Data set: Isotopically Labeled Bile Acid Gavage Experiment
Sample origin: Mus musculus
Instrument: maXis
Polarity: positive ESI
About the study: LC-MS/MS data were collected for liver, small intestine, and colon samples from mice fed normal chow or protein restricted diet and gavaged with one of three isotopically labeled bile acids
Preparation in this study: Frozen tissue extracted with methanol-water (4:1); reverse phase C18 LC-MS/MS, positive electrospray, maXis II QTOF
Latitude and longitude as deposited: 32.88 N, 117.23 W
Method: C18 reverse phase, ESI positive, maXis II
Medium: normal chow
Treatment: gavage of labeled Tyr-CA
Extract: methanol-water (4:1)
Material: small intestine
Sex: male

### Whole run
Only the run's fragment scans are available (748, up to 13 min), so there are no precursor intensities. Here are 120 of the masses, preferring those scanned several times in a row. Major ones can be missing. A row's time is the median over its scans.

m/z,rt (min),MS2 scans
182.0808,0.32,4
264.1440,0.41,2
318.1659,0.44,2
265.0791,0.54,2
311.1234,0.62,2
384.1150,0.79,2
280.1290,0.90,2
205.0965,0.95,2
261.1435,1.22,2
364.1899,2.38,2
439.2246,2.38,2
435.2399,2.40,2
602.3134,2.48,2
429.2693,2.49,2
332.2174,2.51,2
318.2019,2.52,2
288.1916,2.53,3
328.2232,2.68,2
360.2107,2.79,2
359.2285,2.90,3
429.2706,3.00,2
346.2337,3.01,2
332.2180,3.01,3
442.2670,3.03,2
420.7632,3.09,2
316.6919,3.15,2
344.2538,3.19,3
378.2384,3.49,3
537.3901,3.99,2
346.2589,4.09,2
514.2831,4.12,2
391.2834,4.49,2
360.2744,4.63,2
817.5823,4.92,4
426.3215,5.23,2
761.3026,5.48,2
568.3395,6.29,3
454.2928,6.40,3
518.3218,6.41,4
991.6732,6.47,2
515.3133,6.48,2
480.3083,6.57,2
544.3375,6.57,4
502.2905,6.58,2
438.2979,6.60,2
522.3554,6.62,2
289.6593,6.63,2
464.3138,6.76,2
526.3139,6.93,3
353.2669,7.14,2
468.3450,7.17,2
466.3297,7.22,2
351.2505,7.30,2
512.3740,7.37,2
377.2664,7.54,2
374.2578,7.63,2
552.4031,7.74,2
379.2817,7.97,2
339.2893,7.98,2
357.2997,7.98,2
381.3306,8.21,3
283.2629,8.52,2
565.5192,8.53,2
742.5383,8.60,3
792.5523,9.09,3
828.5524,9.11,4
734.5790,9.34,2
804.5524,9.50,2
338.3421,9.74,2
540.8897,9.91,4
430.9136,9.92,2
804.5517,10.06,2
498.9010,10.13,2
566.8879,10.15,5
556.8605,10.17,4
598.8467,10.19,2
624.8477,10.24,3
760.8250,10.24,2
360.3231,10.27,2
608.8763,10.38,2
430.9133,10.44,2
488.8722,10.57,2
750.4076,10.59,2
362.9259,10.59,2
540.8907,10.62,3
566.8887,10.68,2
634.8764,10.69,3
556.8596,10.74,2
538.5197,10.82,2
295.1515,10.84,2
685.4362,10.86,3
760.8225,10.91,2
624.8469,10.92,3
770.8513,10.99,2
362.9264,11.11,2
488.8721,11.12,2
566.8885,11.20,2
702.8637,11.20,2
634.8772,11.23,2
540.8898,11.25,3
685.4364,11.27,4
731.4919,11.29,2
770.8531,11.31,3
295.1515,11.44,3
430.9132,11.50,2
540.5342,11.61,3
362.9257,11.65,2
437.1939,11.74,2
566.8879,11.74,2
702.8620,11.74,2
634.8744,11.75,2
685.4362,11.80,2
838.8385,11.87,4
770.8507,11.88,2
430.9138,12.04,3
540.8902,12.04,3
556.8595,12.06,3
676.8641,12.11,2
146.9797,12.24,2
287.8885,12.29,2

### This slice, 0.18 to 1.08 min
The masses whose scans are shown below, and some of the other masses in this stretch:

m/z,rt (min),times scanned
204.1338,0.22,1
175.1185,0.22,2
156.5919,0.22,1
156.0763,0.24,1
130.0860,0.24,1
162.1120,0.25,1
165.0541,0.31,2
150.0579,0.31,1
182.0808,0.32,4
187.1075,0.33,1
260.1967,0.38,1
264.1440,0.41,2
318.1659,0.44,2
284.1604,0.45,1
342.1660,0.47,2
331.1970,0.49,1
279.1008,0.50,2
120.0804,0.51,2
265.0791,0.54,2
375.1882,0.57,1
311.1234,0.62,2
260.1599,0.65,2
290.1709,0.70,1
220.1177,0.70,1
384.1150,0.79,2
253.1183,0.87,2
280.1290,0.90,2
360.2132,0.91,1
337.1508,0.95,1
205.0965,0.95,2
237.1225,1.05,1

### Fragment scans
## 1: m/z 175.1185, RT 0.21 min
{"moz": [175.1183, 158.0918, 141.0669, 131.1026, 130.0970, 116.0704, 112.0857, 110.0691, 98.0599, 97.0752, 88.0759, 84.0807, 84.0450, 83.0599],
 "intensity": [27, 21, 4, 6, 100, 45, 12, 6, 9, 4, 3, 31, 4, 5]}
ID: [M+H]+ of C6H14N4O2, probably Arginine, NC(N)=NCCCC(N)C(=O)O.
Structure candidates for C6H14N4O2 [M+H]+, most likely first:
- Arginine, NC(N)=NCCCC(N)C(=O)O, p=89%
- other, p=11%
Peaks:
- 83.0599 C4H7N2+ (C2H8N2O2 lost)
- 84.0450 C4H6NO+ (C2H9N3O lost)
- 84.0807 C5H10N+ (CH5N3O2 lost)
- 98.0599 C5H8NO+ (CH7N3O lost)
- 112.0857 C5H10N3+ (CH5NO2 lost)
- 116.0704 C5H10NO2+ (*CCCC(N)C(=O)O)
- 130.0970 C5H12N3O+ (CH3NO lost)
- 158.0918 C6H12N3O2+ (NH3 lost)
- 175.1183 C6H15N4O2+ (precursor)

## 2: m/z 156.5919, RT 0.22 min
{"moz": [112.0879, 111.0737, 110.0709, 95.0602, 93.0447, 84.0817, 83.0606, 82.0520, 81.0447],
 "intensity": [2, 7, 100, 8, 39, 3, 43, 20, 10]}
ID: No annotation.

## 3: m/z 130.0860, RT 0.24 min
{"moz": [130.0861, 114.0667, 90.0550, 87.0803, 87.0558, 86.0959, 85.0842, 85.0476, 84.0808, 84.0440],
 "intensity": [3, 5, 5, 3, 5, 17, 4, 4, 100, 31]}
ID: Ion formula C6H12NO2+; adduct and structure open.
Peaks:
- 84.0440 C4H6NO+ (C2H6O lost)
- 84.0808 C5H10N+ (CH2O2 lost)
- 86.0959 C5H12N+ (CO2 lost)
- 90.0550 C3H8NO2+ (C3H4 lost)
- 130.0861 C6H12NO2+ (precursor)

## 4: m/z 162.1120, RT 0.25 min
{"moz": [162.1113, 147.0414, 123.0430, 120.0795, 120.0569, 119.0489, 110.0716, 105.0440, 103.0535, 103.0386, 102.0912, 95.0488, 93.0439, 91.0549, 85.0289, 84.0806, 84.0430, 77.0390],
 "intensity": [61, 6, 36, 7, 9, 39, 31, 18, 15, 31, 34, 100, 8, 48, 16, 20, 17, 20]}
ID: Best ion formula, uncertain: C7H16NO3+.
Peaks:
- 77.0390 C6H5+
- 84.0806 C5H10N+ (C2H6O3 lost)
- 85.0289 C4H5O2+
- 91.0549 C7H7+
- 95.0488 C6H7O+
- 102.0912 C5H12NO+ (C2H4O2 lost)
- 103.0386 C4H7O3+ (C3H9N lost)
- 162.1113 C7H16NO3+ (precursor)

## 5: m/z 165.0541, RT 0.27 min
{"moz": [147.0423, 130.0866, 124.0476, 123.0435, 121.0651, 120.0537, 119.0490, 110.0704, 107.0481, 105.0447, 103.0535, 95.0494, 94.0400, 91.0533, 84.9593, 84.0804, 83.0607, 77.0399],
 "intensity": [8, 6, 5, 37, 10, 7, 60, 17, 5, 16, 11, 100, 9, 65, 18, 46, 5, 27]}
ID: Neutral losses: C2H2O to 123.0435, CO2 to 121.0651, CH2O2 to 119.0490, C2H2O3 to 91.0533. Low-mass fragments fit 130.0866 C6H12NO2+, 121.0651 C8H9O+, 105.0447 C6H5N2+, 103.0535 C8H7+, 95.0494 C6H7O+, 94.0400 C4H4N3+, 91.0533 C7H7+. Possible markers: 91.0533 (benzyl or tropylium).

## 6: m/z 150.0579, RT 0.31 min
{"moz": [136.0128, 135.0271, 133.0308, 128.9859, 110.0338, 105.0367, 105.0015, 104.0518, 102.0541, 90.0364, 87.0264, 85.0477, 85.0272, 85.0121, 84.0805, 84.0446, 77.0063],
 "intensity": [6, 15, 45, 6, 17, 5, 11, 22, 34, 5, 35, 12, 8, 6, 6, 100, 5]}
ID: Ion formula C5H12NO2S+; adduct and structure open.
Peaks:
- 77.0063 C2H5OS+ (C3H7NO lost)
- 84.0446 C4H6NO+
- 84.0805 C5H10N+ (H2O2S lost)
- 85.0272 C4H5O2+
- 87.0264 C4H7S+ (CH5NO2 lost)
- 90.0364 C3H8NS+ (C2H4O2 lost)
- 102.0541 C4H8NO2+ (CH4S lost)
- 104.0518 C4H10NS+ (CH2O2 lost)
- 105.0367 C4H9OS+ (CH3NO lost)
- 133.0308 C5H9O2S+ (NH3 lost)

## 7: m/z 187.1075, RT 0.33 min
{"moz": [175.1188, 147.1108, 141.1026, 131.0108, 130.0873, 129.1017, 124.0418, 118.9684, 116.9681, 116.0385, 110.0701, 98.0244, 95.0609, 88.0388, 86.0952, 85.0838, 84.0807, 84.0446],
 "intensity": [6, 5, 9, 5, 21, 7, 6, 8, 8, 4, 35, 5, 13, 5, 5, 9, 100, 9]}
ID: Best ion formula, uncertain: C8H15N2O3+. This spectrum alone may not be enough to confirm it.
Peaks:
- 84.0446 C4H6NO+ (C4H9NO2 lost)
- 84.0807 C5H10N+ (C3H5NO3 lost)
- 88.0388 C3H6NO2+ (C5H9NO lost)
- 95.0609 C5H7N2+ (C3H8O3 lost)
- 98.0244 C4H4NO2+ (C4H11NO lost)
- 129.1017 C6H13N2O+ (C2H2O2 lost)
- 141.1026 C7H13N2O+ (CH2O2 lost)

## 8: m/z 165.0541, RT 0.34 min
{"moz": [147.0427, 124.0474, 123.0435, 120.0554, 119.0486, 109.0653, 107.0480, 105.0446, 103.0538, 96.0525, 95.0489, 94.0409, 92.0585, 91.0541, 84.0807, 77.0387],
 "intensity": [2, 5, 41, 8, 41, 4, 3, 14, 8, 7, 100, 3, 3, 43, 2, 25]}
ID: Ion formula C9H9O3+; adduct and structure open.
Peaks:
- 77.0387 C6H5+ (C3H4O3 lost)
- 91.0541 C7H7+ (C2H2O3 lost)
- 95.0489 C6H7O+ (C3H2O2 lost)
- 103.0538 C8H7+ (CH2O3 lost)
- 119.0486 C8H7O+ (CH2O2 lost)
- 123.0435 C7H7O2+ (C2H2O lost)

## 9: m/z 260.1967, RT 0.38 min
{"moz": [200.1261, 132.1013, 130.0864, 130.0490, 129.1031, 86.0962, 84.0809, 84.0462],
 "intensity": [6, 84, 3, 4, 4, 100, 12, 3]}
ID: C12H26N3O3+; most likely C12H25N3O3 as [M+H]+. No structure assigned.
Peaks:
- 84.0809 C5H10N+ (C7H16N2O3 lost)
- 86.0962 C5H12N+ (C7H14N2O3 lost)
- 132.1013 C6H14NO2+ (C6H12N2O lost)

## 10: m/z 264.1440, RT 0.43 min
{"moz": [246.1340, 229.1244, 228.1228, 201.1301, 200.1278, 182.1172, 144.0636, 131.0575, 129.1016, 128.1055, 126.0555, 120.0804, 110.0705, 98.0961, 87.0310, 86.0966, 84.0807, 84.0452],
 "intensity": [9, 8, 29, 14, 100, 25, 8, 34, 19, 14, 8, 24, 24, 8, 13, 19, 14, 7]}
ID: C11H22NO6+; most likely C11H21NO6 as [M+H]+. No structure assigned.
Structure candidates for C11H21NO6 [M+H]+, most likely first:
- CC(C)CC(NCC(=O)C(O)C(O)CO)C(=O)O, p=19%
- CC(C)CC(NCC1(O)OCC(O)C1O)C(=O)O (in silico), p=16%
- other, p=65%
Peaks:
- 84.0807 C5H10N+ (C6H12O6 lost)
- 86.0966 C5H12N+ (C6H10O6 lost)
- 98.0961 C6H12N+ (C5H10O6 lost)
- 120.0804 C8H10N+
- 126.0555 C6H8NO2+
- 182.1172 C10H16NO2+
- 200.1278 C10H18NO3+ (CH2O2 + H2O lost)
- 228.1228 C11H18NO4+ (2 H2O lost)
- 246.1340 C11H20NO5+ (H2O lost)

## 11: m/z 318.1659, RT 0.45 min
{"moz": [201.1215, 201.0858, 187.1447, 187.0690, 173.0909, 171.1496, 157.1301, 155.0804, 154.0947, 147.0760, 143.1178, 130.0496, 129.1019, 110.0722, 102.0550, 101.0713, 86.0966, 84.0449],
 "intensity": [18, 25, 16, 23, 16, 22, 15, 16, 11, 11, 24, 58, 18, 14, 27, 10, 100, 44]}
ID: C13H24N3O6+; most likely C13H23N3O6 as [M+H]+. No structure assigned.
Structure candidates for C13H23N3O6 [M+H]+, most likely first:
- Leu-Gly-Glu, CC(C)CC(N)C(=O)NCC(=O)NC(CCC(=O)O)C(=O)O, p=7%
- Gly-Leu-Glu, CC(C)CC(NC(=O)CN)C(=O)NC(CCC(=O)O)C(=O)O, p=4%
- other, p=89%
Peaks:
- 84.0449 C4H6NO+
- 86.0966 C5H12N+
- 101.0713 C4H9N2O+
- 102.0550 C4H8NO2+
- 129.1019 C6H13N2O+ (C7H11NO5 lost)
- 130.0496 C5H8NO3+ (C8H16N2O3 lost)
- 143.1178 C7H15N2O+ (C6H9NO5 lost)
- 147.0760 C5H11N2O3+ (C8H13NO3 lost)
- 155.0804 C7H11N2O2+ (C6H13NO4 lost)
- 171.1496 C9H19N2O+ (C4H5NO5 lost)
- 173.0909 C7H13N2O3+ (C6H11NO3 lost)
- 201.0858 C8H13N2O4+ (C5H11NO2 lost)

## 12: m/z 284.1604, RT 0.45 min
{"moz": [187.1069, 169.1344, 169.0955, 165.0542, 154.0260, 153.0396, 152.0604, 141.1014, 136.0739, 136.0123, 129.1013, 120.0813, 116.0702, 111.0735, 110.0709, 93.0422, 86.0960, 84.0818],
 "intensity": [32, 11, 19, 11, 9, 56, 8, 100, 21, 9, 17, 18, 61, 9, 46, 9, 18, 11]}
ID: Best ion formula, uncertain: C13H22N3O4+.
Structure candidates for C13H21N3O4 [M+H]+, most likely first:
- Pro-Ala-Pro, CC(NC(=O)C1CCCN1)C(=O)N1CCCC1C(=O)O, p=34%
- other, p=66%
Peaks:
- 86.0960 C5H12N+ (C8H10N2O4 lost)
- 110.0709 C5H8N3+ (C8H14O4 lost)
- 116.0702 C5H10NO2+ (C8H12N2O2 lost)
- 120.0813 C8H10N+ (C5H12N2O4 lost)
- 129.1013 C6H13N2O+ (C7H9NO3 lost)
- 141.1014 C7H13N2O+ (C6H9NO3 lost)
- 165.0542 C9H9O3+ (C4H13N3O lost)
- 187.1069 C8H15N2O3+ (C5H7NO lost)

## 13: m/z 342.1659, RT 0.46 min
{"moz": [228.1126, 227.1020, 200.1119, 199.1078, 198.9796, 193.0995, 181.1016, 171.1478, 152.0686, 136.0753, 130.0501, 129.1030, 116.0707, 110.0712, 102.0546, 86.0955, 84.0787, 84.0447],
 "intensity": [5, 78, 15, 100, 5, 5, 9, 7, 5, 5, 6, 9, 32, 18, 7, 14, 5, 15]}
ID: C15H24N3O6+; most likely C15H23N3O6 as [M+H]+. No structure assigned.
Structure candidates for C15H23N3O6 [M+H]+, most likely first:
- Pro-Glu-Pro, O=C(O)CCC(NC(=O)C1CCCN1)C(=O)N1CCCC1C(=O)O, p=24%
- other, p=76%
Peaks:
- 84.0447 C4H6NO+
- 86.0955 C5H12N+
- 102.0546 C4H8NO2+
- 110.0712 C5H8N3+
- 116.0707 C5H10NO2+
- 130.0501 C5H8NO3+
- 136.0753 C8H10NO+
- 171.1478 C9H19N2O+ (C6H5NO5 lost)
- 181.1016 C14H13+
- 199.1078 C9H15N2O3+ (C6H9NO3 lost)
- 227.1020 C10H15N2O4+ (C5H9NO2 lost)
- 228.1126 C13H14N3O+

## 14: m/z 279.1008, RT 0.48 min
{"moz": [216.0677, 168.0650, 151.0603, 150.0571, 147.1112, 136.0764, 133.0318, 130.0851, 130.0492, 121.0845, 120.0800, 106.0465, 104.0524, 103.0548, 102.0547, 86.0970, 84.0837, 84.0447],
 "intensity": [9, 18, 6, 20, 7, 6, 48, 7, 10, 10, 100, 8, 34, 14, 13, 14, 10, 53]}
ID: [M+H]+ of C10H18N2O5S, probably gamma-Glutamylmethionine, CSCCC(NC(=O)CCC(N)C(=O)O)C(=O)O.
Structure candidates for C10H18N2O5S [M+H]+, most likely first:
- gamma-Glutamylmethionine, CSCCC(NC(=O)CCC(N)C(=O)O)C(=O)O, p=75%
- other, p=25%
Peaks:
- 84.0447 C4H6NO+ (C6H13NO4S lost)
- 86.0970 C5H12N+ (C5H7NO5S lost)
- 102.0547 C4H8NO2+ (*CCC(N)C(=O)O)
- 103.0548 C8H7+
- 104.0524 C4H10NS+ (C6H9NO5 lost)
- 120.0800 C8H10N+
- 130.0492 C5H8NO3+ (*C(=O)CCC(N)C(=O)O)
- 130.0851 C6H12NO2+ (C4H7NO3S lost)
- 133.0318 C5H9O2S+ (*C(CCSC)C(=O)O)
- 150.0571 C5H12NO2S+ (*NC(CCSC)C(=O)O)
- 168.0650 C8H10NO3+
- 216.0677 C9H14NO3S+ (CH5NO2 lost)

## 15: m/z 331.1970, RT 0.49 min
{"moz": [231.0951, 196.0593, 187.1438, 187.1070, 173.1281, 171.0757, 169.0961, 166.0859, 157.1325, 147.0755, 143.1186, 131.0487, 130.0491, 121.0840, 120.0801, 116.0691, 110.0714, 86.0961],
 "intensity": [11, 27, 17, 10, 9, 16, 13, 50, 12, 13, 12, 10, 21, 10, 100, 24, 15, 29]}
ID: Ranked ion formulas (unconfirmed): C14H27N4O5+ 0.15. Low-mass fragments fit 173.1281 C8H17N2O2+, 171.0757 C7H11N2O3+, 147.0755 C5H11N2O3+, 130.0491 C5H8NO3+, 120.0801 C8H10N+, 86.0961 C5H12N+. Possible markers: 120.0801 (phenylalanine immonium), 86.0961 (leucine or isoleucine immonium).

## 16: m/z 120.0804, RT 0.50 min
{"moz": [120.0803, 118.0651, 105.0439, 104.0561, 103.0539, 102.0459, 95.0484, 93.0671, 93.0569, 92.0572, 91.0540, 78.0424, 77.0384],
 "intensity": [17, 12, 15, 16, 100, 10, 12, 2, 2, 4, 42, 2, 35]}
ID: Ion formula C8H10N+; adduct and structure open. Possibly formed in the source.
Peaks:
- 77.0384 C6H5+ (C2H5N lost)
- 91.0540 C7H7+ (CH3N lost)
- 103.0539 C8H7+ (NH3 lost)
- 120.0803 C8H10N+ (precursor)

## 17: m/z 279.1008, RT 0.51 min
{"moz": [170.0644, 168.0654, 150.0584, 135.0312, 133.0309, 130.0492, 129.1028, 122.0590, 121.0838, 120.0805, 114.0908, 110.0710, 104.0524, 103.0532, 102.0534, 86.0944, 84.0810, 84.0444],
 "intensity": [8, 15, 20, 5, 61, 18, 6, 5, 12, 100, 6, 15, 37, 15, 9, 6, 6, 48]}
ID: [M+H]+ of C10H18N2O5S, probably gamma-Glutamylmethionine, CSCCC(NC(=O)CCC(N)C(=O)O)C(=O)O.
Structure candidates for C10H18N2O5S [M+H]+, most likely first:
- gamma-Glutamylmethionine, CSCCC(NC(=O)CCC(N)C(=O)O)C(=O)O, p=76%
- other, p=24%
Peaks:
- 84.0444 C4H6NO+ (C6H13NO4S lost)
- 84.0810 C5H10N+ (C5H9NO5S lost)
- 103.0532 C8H7+
- 104.0524 C4H10NS+ (C6H9NO5 lost)
- 114.0908 C6H12NO+ (C4H7NO4S lost)
- 120.0805 C8H10N+
- 122.0590 C7H8NO+
- 129.1028 C6H13N2O+ (C4H6O4S lost)
- 130.0492 C5H8NO3+ (*C(=O)CCC(N)C(=O)O)
- 133.0309 C5H9O2S+ (*C(CCSC)C(=O)O)
- 150.0584 C5H12NO2S+ (*NC(CCSC)C(=O)O)
- 168.0654 C8H10NO3+

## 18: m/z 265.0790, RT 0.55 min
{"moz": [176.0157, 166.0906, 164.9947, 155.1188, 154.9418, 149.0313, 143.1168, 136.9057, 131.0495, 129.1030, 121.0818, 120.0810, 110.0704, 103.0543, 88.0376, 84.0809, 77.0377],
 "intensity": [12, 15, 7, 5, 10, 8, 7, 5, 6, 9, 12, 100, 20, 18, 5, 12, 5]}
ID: Low-mass fragments fit 110.0704 C5H8N3+, 84.0809 C5H10N+. Possible markers: 110.0704 (histidine immonium).

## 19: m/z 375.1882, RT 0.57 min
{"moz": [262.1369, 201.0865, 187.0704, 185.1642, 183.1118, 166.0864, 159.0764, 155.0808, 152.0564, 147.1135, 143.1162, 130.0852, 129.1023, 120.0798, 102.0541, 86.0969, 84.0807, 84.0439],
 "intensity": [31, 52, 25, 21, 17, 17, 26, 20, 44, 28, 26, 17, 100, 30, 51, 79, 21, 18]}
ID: Low-mass fragments fit 166.0864 C9H12NO2+, 159.0764 C6H11N2O3+, 129.1023 C6H13N2O+, 120.0798 C8H10N+, 102.0541 C4H8NO2+, 86.0969 C5H12N+, 84.0807 C5H10N+, 84.0439 C4H6NO+. Possible markers: 120.0798 (phenylalanine immonium), 86.0969 (leucine or isoleucine immonium), 84.0807 (lysine or pipecolate immonium).

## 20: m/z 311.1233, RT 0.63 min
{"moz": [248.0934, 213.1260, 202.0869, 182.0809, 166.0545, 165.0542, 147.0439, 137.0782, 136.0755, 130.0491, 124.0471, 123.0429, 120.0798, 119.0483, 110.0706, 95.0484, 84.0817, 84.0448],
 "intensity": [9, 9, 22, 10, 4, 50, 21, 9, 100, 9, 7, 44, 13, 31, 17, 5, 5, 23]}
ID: C14H18N2O6, seen as [M+H]+; assigned to Glutamyltyrosine, NC(CCC(=O)NC(Cc1ccc(O)cc1)C(=O)O)C(=O)O.
Structure candidates for C14H18N2O6 [M+H]+, most likely first:
- Glutamyltyrosine, NC(CCC(=O)NC(Cc1ccc(O)cc1)C(=O)O)C(=O)O, p=93%
- other, p=7%
Peaks:
- 84.0448 C4H6NO+
- 95.0484 C6H7O+ (*c1ccc(O)cc1)
- 119.0483 C8H7O+ (C6H12N2O5 lost)
- 120.0798 C8H10N+ phenylalanine immonium
- 123.0429 C7H7O2+ (C7H12N2O4 lost)
- 130.0491 C5H8NO3+ (*C(=O)CCC(N)C(=O)O)
- 136.0755 C8H10NO+ tyrosine immonium
- 147.0439 C9H7O2+ (C5H12N2O4 lost)
- 165.0542 C9H9O3+ (*C(Cc1ccc(O)cc1)C(=O)O)
- 182.0809 C9H12NO3+ (*NC(Cc1ccc(O)cc1)C(=O)O)

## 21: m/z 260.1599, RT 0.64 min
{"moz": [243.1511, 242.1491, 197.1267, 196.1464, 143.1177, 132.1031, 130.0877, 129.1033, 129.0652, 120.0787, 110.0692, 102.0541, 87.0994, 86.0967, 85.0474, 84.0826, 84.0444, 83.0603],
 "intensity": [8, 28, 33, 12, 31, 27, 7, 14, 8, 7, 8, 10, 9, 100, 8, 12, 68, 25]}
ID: [M+H]+ of C11H21N3O4; a weak lead is Gln-Leu, CC(C)CC(NC(=O)C(N)CCC(N)=O)C(=O)O or something close to it.
Peaks:
- 83.0603 C4H7N2+ (C7H15NO4 lost)
- 84.0444 C4H6NO+ (C7H16N2O3 lost)
- 86.0967 C5H12N+ (C6H10N2O4 lost)
- 102.0541 C4H8NO2+ (C7H14N2O2 lost)
- 129.0652 C5H9N2O2+ (C6H13NO2 lost)
- 143.1177 C7H15N2O+ (C4H7NO3 lost)
- 242.1491 C11H20N3O3+ (H2O lost)

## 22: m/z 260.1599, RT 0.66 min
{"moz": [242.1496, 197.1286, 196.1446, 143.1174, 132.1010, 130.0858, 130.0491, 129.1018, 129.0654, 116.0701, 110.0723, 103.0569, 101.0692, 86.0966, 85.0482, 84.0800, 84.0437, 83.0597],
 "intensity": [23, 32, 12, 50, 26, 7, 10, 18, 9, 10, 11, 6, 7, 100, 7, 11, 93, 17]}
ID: C11H22N3O4+; most likely C11H21N3O4 as [M+H]+. No structure assigned.
Structure candidates for C11H21N3O4 [M+H]+, most likely first:
- Gln-Ile, CCC(C)C(NC(=O)C(N)CCC(N)=O)C(=O)O, p=13%
- Gln-Leu, CC(C)CC(NC(=O)C(N)CCC(N)=O)C(=O)O, p=4%
- other, p=83%
Peaks:
- 83.0597 C4H7N2+ (C7H15NO4 lost)
- 84.0437 C4H6NO+ (C7H16N2O3 lost)
- 84.0800 C5H10N+ (C6H12N2O4 lost)
- 86.0966 C5H12N+ (C6H10N2O4 lost)
- 116.0701 C5H10NO2+ (C6H12N2O2 lost)
- 129.0654 C5H9N2O2+ (C6H13NO2 lost)
- 129.1018 C6H13N2O+ (C5H9NO3 lost)
- 130.0491 C5H8NO3+ (C6H14N2O lost)
- 130.0858 C6H12NO2+ (C5H10N2O2 lost)
- 132.1010 C6H14NO2+ (C5H8N2O2 lost)
- 143.1174 C7H15N2O+ (C4H7NO3 lost)
- 196.1446 C10H18N3O+ (CH2O2 + H2O lost)
- 197.1286 C10H17N2O2+ (CH5NO2 lost)
- 242.1496 C11H20N3O3+ (H2O lost)

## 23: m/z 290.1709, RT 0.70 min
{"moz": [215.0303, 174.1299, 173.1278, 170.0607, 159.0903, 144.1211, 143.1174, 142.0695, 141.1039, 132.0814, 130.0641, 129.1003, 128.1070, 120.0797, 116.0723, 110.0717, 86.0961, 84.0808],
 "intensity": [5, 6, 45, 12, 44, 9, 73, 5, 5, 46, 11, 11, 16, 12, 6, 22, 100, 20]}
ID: Best ion formula, uncertain: C12H24N3O5+.
Peaks:
- 84.0808 C5H10N+
- 86.0961 C5H12N+
- 110.0717 C5H8N3+ (C7H16O5 lost)
- 120.0797 C8H10N+
- 128.1070 C7H14NO+ (C5H10N2O4 lost)
- 130.0641 C9H8N+
- 132.0814 C9H10N+
- 143.1174 C7H15N2O+ (C5H9NO4 lost)
- 159.0903 C10H11N2+
- 173.1278 C8H17N2O2+ (C4H7NO3 lost)

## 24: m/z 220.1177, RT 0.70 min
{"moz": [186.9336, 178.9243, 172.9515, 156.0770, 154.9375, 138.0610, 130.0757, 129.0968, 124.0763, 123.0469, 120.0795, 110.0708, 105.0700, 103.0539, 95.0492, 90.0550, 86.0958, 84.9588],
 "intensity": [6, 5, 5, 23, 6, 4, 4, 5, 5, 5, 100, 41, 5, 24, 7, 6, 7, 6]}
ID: [M+H]+ of C9H17NO5, probably pantothenic acid, CC(C)(CO)C(O)C(=O)NCCC(=O)O.
Structure candidates for C9H17NO5 [M+H]+, most likely first:
- pantothenic acid, CC(C)(CO)C(O)C(=O)NCCC(=O)O, p=73%
- other, p=27%
Peaks:
- 86.0958 C5H12N+ (C4H6O5 lost)
- 90.0550 C3H8NO2+ (C6H10O3 lost)
- 95.0492 C6H7O+
- 103.0539 C8H7+
- 105.0700 C8H9+
- 120.0795 C8H10N+
- 124.0763 C7H10NO+

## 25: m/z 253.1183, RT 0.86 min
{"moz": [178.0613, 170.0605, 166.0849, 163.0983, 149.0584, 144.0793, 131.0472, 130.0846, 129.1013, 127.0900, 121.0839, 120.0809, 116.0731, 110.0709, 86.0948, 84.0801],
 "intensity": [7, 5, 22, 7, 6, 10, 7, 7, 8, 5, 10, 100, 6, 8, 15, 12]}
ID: [M+H]+ of C12H16N2O4; a weak lead is Ser-phe, NC(CO)C(=O)NC(Cc1ccccc1)C(=O)O or something close to it.
Peaks:
- 84.0801 C5H10N+ (C7H7NO4 lost)
- 120.0809 C8H10N+ (C4H7NO4 lost)
- 129.1013 C6H13N2O+ (C6H4O3 lost)
- 149.0584 C9H9O2+ (C3H8N2O2 lost)
- 166.0849 C9H12NO2+ (C3H5NO2 lost)
- 170.0605 C11H8NO+

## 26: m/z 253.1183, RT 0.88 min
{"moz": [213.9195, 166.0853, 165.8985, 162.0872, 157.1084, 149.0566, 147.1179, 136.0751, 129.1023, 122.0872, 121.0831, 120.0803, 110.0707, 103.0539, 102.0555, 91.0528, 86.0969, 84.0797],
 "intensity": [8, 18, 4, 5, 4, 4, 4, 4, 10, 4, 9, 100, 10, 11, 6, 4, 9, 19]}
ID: [M+H]+ of C12H16N2O4; a weak lead is Ser-phe, NC(CO)C(=O)NC(Cc1ccccc1)C(=O)O or something close to it.
Structure candidates for C12H16N2O4 [M+H]+, most likely first:
- Ser-phe, NC(CO)C(=O)NC(Cc1ccccc1)C(=O)O, p=35%
- H-Phe-Ser-OH, NC(Cc1ccccc1)C(=O)NC(CO)C(=O)O, p=3%
- other, p=62%
Peaks:
- 84.0797 C5H10N+ (C7H7NO4 lost)
- 86.0969 C5H12N+ (C7H5NO4 lost)
- 102.0555 C4H8NO2+ (C8H9NO2 lost)
- 103.0539 C8H7+ (C4H10N2O4 lost)
- 120.0803 C8H10N+ (C4H7NO4 lost)
- 129.1023 C6H13N2O+ (C6H4O3 lost)
- 136.0751 C8H10NO+ (C4H7NO3 lost)
- 166.0853 C9H12NO2+ (C3H5NO2 lost)

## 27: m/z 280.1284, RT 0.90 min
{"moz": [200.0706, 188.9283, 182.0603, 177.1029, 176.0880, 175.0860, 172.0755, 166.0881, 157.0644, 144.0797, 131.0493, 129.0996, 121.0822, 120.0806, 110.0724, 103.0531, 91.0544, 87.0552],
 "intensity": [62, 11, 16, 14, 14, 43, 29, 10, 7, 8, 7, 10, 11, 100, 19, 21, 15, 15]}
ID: Likely asparaginyl-phenylalanine, NC(=O)CC(N)C(=O)NC(Cc1ccccc1)C(=O)O or a close isomer (C13H17N3O4, [M+H]+).
Peaks:
- 87.0552 C3H7N2O+ (C10H11NO3 lost)
- 91.0544 C7H7+ (C6H11N3O4 lost)
- 103.0531 C8H7+ (C5H11N3O4 lost)
- 120.0806 C8H10N+ (C5H8N2O4 lost)
- 131.0493 C9H7O+ (C4H11N3O3 lost)
- 144.0797 C10H10N+ (C3H8N2O4 lost)
- 157.0644 C11H9O+ (C2H9N3O3 lost)
- 172.0755 C11H10NO+ (C2H8N2O3 lost)
- 175.0860 C10H11N2O+ (C3H7NO3 lost)
- 182.0603 C12H8NO+
- 200.0706 C12H10NO2+

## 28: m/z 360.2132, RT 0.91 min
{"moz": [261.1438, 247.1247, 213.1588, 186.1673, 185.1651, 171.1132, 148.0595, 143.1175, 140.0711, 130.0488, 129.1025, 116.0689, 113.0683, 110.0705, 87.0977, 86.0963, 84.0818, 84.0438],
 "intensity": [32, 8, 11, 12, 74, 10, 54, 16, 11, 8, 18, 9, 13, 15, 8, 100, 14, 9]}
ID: C16H30N3O6+; most likely C16H29N3O6 as [M+H]+. No structure assigned. Likely class: Polypeptides.
Structure candidates for C16H29N3O6 [M+H]+, most likely first:
- Leu-Val-Glu, CC(C)CC(N)C(=O)NC(C(=O)NC(CCC(=O)O)C(=O)O)C(C)C, p=18%
- Ile-Val-Glu, CCC(C)C(N)C(=O)NC(C(=O)NC(CCC(=O)O)C(=O)O)C(C)C, p=9%
- Val-Leu-Glu, CC(C)CC(NC(=O)C(N)C(C)C)C(=O)NC(CCC(=O)O)C(=O)O, p=4%
- other, p=69%
Peaks:
- 84.0438 C4H6NO+
- 86.0963 C5H12N+
- 110.0705 C5H8N3+
- 129.1025 C6H13N2O+
- 130.0488 C5H8NO3+
- 140.0711 C7H10NO2+
- 143.1175 C7H15N2O+
- 148.0595 C5H10NO4+
- 171.1132 C8H15N2O2+ (C8H15NO4 lost)
- 185.1651 C10H21N2O+ (C6H9NO5 lost)
- 213.1588 C11H21N2O2+ (C5H9NO4 lost)
- 261.1438 C11H21N2O5+ (C5H9NO lost)

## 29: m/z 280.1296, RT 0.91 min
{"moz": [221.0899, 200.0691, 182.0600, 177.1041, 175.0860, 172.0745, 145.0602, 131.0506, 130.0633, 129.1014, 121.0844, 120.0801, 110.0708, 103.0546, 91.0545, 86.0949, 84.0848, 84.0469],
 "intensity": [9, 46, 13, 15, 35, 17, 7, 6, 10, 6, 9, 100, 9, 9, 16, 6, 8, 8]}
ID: Likely asparaginyl-phenylalanine, NC(=O)CC(N)C(=O)NC(Cc1ccccc1)C(=O)O or a close isomer (C13H17N3O4, [M+H]+).
Peaks:
- 91.0545 C7H7+ (C6H11N3O4 lost)
- 103.0546 C8H7+ (C5H11N3O4 lost)
- 110.0708 C5H8N3+ (C8H10O4 lost)
- 120.0801 C8H10N+ (C5H8N2O4 lost)
- 129.1014 C6H13N2O+ (C7H5NO3 lost)
- 145.0602 C5H9N2O3+ (C8H9NO lost)
- 172.0745 C11H10NO+ (C2H8N2O3 lost)
- 175.0860 C10H11N2O+ (C3H7NO3 lost)
- 182.0600 C12H8NO+

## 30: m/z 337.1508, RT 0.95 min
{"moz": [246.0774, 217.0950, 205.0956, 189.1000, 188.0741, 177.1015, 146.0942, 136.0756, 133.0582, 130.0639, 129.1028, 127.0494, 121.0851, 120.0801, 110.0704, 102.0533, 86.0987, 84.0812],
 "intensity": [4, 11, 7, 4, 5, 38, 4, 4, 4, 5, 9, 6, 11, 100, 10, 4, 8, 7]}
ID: C15H21N4O5+; most likely C15H20N4O5 as [M+H]+. No structure assigned.
Peaks:
- 84.0812 C5H10N+
- 110.0704 C5H8N3+
- 120.0801 C8H10N+
- 127.0494 C5H7N2O2+
- 129.1028 C6H13N2O+
- 130.0639 C9H8N+
- 136.0756 C8H10NO+
- 177.1015 C10H13N2O+ (C5H8N2O4 lost)
- 205.0956 C11H13N2O2+ (C4H8N2O3 lost)

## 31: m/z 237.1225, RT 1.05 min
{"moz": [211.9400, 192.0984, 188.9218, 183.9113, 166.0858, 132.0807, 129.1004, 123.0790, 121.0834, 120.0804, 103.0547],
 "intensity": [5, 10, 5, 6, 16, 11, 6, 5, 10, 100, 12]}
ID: C12H17N2O3+; most likely C12H16N2O3 as [M+H]+. No structure assigned.
Structure candidates for C12H16N2O3 [M+H]+, most likely first:
- 2-(ethylcarbamoylamino)-3-phenylpropanoic acid, CCNC(=O)NC(Cc1ccccc1)C(=O)O, p=14%
- Ala-phe, CC(N)C(=O)NC(Cc1ccccc1)C(=O)O, p=11%
- beta-Ala-Phe, NCCC(=O)NC(Cc1ccccc1)C(=O)O, p=5%
- other, p=70%
Peaks:
- 103.0547 C8H7+ (C4H10N2O3 lost)
- 120.0804 C8H10N+ (C4H7NO3 lost)
- 132.0807 C9H10N+ (C3H7NO3 lost)
- 166.0858 C9H12NO2+ (C3H5NO lost)

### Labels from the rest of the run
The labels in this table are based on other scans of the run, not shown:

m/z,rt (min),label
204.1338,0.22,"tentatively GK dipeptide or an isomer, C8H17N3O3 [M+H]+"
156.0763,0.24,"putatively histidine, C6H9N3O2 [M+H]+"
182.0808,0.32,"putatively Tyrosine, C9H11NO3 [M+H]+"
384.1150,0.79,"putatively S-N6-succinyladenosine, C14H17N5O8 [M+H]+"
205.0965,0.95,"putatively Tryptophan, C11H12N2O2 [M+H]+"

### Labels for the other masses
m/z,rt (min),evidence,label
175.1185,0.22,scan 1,"likely Arginine, C6H14N4O2 [M+H]+"
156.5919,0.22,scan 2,not assigned
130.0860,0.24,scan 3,C6H12NO2+
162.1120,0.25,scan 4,tentatively C7H16NO3+
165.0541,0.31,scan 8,C9H9O3+
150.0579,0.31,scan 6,C5H12NO2S+
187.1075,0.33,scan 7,tentatively C8H15N2O3+
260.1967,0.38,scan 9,probably C12H25N3O3 [M+H]+
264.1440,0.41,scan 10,probably C11H21NO6 [M+H]+
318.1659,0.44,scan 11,probably C13H23N3O6 [M+H]+
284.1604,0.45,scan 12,tentatively C13H22N3O4+
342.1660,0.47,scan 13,probably C15H23N3O6 [M+H]+
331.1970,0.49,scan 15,not assigned
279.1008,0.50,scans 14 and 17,"likely gamma-Glutamylmethionine, C10H18N2O5S [M+H]+"
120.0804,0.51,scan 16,C8H10N+
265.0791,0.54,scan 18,not assigned
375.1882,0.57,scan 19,not assigned
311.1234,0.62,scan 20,"Glutamyltyrosine, C14H18N2O6 [M+H]+"
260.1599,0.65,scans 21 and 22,"tentatively Gln-Leu or an isomer, C11H21N3O4 [M+H]+"
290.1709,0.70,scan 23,tentatively C12H24N3O5+
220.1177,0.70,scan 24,"likely pantothenic acid, C9H17NO5 [M+H]+"
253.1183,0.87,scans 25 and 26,"tentatively Ser-phe or an isomer, C12H16N2O4 [M+H]+"
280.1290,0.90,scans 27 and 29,"likely asparaginyl-phenylalanine or an isomer, C13H17N3O4 [M+H]+"
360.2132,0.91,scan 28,probably C16H29N3O6 [M+H]+
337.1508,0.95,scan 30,probably C15H20N4O5 [M+H]+
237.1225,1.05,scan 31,probably C12H16N2O3 [M+H]+